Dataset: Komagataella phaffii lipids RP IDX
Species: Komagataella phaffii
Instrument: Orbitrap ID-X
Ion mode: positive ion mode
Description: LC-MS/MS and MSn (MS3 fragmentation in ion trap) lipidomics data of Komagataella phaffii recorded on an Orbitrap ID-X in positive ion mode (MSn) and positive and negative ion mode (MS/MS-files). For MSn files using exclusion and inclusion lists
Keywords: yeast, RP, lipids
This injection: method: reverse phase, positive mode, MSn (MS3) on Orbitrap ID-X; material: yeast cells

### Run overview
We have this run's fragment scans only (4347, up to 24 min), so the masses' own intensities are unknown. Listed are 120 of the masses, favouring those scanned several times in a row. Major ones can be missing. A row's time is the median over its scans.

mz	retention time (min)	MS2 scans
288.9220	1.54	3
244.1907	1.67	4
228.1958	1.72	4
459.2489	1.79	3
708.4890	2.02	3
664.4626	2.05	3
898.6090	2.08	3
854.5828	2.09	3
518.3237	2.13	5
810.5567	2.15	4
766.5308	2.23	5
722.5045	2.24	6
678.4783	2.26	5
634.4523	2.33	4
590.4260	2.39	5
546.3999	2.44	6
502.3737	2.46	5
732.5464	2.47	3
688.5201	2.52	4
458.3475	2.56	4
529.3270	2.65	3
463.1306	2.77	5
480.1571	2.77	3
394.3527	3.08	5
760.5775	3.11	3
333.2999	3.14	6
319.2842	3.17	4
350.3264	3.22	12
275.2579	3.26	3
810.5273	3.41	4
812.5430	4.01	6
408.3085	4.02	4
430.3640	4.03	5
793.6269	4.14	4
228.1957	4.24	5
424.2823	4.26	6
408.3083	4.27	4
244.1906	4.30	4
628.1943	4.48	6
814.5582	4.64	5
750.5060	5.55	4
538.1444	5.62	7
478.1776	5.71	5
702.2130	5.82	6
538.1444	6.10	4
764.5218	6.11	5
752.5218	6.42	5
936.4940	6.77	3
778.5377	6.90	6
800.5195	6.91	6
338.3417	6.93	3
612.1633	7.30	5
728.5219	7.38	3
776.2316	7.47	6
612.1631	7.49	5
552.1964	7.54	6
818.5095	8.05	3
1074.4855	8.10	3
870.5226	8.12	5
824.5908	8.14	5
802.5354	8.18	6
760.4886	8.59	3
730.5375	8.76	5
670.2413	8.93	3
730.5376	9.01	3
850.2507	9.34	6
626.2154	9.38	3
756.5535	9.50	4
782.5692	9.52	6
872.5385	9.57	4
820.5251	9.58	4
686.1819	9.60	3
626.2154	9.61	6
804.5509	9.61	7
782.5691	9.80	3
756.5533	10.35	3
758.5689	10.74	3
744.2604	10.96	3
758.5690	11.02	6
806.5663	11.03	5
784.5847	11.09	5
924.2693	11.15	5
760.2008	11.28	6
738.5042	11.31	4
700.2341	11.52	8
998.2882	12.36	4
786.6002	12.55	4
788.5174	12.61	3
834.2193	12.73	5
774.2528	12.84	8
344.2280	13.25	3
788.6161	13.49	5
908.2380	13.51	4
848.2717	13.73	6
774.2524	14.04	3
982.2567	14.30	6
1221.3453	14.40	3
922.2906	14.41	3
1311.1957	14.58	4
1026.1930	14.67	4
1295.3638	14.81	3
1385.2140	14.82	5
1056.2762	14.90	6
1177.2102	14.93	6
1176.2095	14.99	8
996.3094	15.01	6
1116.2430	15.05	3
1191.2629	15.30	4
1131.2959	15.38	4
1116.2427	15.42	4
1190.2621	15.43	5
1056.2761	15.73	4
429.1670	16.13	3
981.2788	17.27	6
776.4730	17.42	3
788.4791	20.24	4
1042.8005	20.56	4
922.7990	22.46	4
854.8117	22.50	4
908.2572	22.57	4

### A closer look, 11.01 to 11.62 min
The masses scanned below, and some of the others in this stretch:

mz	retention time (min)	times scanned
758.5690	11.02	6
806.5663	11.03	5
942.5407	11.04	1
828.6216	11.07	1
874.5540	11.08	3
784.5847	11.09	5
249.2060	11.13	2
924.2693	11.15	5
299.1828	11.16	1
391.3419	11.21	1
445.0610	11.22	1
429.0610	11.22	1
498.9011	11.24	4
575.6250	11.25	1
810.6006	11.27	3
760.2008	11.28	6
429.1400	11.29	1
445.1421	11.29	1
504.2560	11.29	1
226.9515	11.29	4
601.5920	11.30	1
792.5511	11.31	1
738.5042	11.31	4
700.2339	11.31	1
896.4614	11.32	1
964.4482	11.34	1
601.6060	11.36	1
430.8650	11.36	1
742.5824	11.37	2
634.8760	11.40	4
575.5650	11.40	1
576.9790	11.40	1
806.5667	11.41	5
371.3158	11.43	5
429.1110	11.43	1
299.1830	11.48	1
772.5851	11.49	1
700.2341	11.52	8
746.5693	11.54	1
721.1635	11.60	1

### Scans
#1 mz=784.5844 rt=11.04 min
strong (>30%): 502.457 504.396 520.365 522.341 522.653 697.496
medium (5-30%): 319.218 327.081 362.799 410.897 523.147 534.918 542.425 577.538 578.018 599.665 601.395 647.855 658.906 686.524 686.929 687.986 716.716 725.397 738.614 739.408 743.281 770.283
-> Ion formula probably C44H83NO8P+.

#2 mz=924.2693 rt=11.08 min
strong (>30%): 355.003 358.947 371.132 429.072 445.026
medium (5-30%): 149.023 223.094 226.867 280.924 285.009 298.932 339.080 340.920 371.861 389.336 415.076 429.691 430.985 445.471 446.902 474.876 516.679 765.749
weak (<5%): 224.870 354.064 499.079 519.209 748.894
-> Reads as siloxane background ion. This scan alone may not settle the call. Confidence 0.93.

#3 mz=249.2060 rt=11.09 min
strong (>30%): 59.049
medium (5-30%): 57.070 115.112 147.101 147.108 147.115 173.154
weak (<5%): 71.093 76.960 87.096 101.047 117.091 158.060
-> Ion C13H29O4+, likely [M+H]+ of C13H28O4; structure open. Confidence 0.97. Class: Organooxygen compounds.
Peak formulas, by exact mass:
173.154 = C10H21O2+
147.101 = C7H15O3+
115.112 = C7H15O+
59.049 = C3H7O+
57.070 = C4H9+
Possible structures for C13H28O4 [M+H]+ (probability):
Tri(propylene glycol) butyl ether, CCCCOCC(C)OCC(C)OCC(C)O (0.11)
2-[2-(2-butoxypropoxy)propoxy]propan-1-ol, CCCCOC(C)COC(C)COC(C)CO (0.04)
3-[3-(3-butoxypropoxy)propoxy]propan-1-ol, CCCCOCCCOCCCOCCCO (0.03)
none of these (0.82)

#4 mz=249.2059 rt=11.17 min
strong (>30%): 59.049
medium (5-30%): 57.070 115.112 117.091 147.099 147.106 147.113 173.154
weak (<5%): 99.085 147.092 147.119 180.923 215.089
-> Ion C13H29O4+, likely [M+H]+ of C13H28O4; structure open. Confidence 0.96. Class: Organooxygen compounds.
Peak formulas, by exact mass:
173.154 = C10H21O2+
117.091 = C6H13O2+
115.112 = C7H15O+
59.049 = C3H7O+
57.070 = C4H9+
Possible structures for C13H28O4 [M+H]+ (probability):
Tri(propylene glycol) butyl ether, CCCCOCC(C)OCC(C)OCC(C)O (0.11)
2-[2-(2-butoxypropoxy)propoxy]propan-1-ol, CCCCOC(C)COC(C)COC(C)CO (0.04)
3-[3-(3-butoxypropoxy)propoxy]propan-1-ol, CCCCOCCCOCCCOCCCO (0.03)
none of these (0.82)

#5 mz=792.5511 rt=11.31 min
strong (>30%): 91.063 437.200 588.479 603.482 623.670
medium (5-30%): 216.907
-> Composition C43H80NNaO8P+; not identified further. Another ion of the same compound would help confirm this.

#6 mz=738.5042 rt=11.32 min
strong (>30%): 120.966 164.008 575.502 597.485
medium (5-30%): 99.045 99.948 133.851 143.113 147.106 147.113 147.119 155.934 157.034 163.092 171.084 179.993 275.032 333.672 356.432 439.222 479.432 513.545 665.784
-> Ion C39H74NNaO8P+, likely [M+Na]+ of C39H74NO8P; structure open. Confidence 0.85. Class: Glycerophospholipids.
Peak formulas, by exact mass:
575.502 = C37H67O4+
439.222 = C21H37NaO6P+
164.008 = C2H8NNaO4P+

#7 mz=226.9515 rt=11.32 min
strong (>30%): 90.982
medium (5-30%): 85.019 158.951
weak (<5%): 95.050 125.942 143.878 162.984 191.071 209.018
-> Reads as salt cluster ion. Confidence 0.65.

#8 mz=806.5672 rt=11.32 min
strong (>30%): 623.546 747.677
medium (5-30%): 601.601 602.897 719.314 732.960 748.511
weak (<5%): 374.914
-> Ion formula probably C44H82NNaO8P+. Confidence 0.73. Class: Glycerophospholipids. This scan alone may not settle the call.

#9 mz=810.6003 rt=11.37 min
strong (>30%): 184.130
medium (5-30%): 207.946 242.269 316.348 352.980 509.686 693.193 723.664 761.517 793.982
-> Ion formula probably C46H85NO8P+. Some main peaks are unassigned, so the spectrum may be mixed.

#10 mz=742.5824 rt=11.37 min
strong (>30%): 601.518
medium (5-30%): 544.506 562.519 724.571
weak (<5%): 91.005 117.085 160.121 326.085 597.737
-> Ion formula probably C42H80NO9+. This scan alone may not settle the call. Confidence 0.74.
Peak formulas, by exact mass:
724.571 = C42H78NO8+
601.518 = C39H69O4+
562.519 = C36H68NO3+
544.506 = C36H66NO2+

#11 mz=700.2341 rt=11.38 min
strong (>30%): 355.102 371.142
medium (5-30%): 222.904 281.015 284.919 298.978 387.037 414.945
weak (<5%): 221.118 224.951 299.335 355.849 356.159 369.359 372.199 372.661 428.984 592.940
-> Reads as siloxane background ion. This scan alone may not settle the call. Confidence 0.93.

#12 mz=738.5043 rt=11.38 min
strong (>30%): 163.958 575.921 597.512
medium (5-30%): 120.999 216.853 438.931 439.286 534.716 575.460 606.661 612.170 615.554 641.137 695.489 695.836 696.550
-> Composition C39H74NNaO8P+; not identified further. This scan alone may not settle the call.

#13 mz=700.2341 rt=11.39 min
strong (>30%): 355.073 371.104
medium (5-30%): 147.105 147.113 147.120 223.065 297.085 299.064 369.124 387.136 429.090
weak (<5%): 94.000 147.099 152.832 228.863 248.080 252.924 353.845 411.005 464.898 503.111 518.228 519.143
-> Reads as siloxane background ion. Confidence 0.95.

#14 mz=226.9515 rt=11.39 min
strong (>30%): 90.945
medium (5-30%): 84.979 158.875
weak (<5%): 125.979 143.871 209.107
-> Reads as salt cluster ion. Confidence 0.65.

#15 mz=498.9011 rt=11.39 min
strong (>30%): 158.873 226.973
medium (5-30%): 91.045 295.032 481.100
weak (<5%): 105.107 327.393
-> Reads as salt cluster ion. This scan alone may not settle the call. Confidence 0.72.

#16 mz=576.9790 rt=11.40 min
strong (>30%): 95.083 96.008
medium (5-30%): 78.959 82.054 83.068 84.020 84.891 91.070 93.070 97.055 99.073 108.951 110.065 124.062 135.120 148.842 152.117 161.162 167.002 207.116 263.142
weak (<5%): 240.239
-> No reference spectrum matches. No formula scored well. Low-mass fragments fit 96.008 C4H2NO2+, 93.070 C7H9+.

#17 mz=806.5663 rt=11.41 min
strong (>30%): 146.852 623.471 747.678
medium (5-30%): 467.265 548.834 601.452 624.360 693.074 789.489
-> Ion formula probably C44H82NNaO8P+. This scan alone may not settle the call.

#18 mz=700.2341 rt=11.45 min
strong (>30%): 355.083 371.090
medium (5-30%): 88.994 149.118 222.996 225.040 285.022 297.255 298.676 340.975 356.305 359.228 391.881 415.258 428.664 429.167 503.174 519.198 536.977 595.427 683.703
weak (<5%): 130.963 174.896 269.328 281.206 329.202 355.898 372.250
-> Reads as siloxane background ion. This scan alone may not settle the call. Confidence 0.93.

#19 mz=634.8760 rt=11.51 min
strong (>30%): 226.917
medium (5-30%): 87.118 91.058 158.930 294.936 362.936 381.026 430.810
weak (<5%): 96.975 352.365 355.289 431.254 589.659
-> Reads as salt cluster ion. Confidence 0.65.

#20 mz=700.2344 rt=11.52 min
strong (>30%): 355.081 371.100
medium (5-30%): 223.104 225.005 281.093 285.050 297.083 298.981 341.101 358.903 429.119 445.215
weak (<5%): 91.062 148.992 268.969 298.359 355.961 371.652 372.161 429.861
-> Reads as siloxane background ion. This scan alone may not settle the call. Confidence 0.93.

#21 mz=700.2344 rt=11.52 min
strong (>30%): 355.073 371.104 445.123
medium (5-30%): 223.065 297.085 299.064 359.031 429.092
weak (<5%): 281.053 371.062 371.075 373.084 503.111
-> Reads as siloxane background ion. Confidence 0.95.

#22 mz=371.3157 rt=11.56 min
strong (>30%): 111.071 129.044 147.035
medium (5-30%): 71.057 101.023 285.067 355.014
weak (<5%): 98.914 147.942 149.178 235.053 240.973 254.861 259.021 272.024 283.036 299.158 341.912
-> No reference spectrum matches. No formula scored well. Low-mass fragments fit 129.044 C8H5N2+, 101.023 C4H5O3+.

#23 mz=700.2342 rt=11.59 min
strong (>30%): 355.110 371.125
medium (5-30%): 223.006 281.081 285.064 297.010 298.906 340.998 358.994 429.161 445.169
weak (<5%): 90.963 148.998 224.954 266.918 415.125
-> Reads as siloxane background ion. This scan alone may not settle the call. Confidence 0.93.

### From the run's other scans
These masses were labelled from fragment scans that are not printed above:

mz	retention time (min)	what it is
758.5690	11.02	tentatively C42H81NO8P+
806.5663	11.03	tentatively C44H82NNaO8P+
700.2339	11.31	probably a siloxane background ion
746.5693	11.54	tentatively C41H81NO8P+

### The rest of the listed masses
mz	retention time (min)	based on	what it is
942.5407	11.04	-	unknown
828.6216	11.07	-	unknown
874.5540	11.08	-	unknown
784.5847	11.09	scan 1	tentatively C44H83NO8P+
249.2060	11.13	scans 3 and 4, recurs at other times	probably C13H28O4 [M+H]+ (perhaps background, or a peak's tail)
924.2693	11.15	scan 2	probably a siloxane background ion
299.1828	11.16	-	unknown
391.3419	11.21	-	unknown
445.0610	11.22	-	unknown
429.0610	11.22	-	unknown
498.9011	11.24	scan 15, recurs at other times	probably a salt cluster ion (perhaps background, or a peak's tail)
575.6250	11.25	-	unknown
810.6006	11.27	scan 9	tentatively C46H85NO8P+ (the spectrum may be mixed)
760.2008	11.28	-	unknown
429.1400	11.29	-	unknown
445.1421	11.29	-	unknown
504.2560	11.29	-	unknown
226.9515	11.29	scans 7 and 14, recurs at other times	probably a salt cluster ion (perhaps background, or a peak's tail)
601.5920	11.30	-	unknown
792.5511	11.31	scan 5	probably C43H80NNaO8P+
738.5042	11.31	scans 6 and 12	probably C39H74NO8P [M+Na]+
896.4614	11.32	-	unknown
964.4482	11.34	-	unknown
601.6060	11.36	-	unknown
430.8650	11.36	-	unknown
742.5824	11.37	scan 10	tentatively C42H80NO9+
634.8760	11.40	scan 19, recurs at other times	probably a salt cluster ion (perhaps background, or a peak's tail)
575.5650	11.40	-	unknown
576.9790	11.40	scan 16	unknown
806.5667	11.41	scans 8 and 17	tentatively C44H82NNaO8P+
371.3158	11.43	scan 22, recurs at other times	unknown (perhaps background, or a peak's tail)
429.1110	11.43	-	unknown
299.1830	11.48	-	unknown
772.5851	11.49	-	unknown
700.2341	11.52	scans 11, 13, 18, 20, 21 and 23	probably a siloxane background ion
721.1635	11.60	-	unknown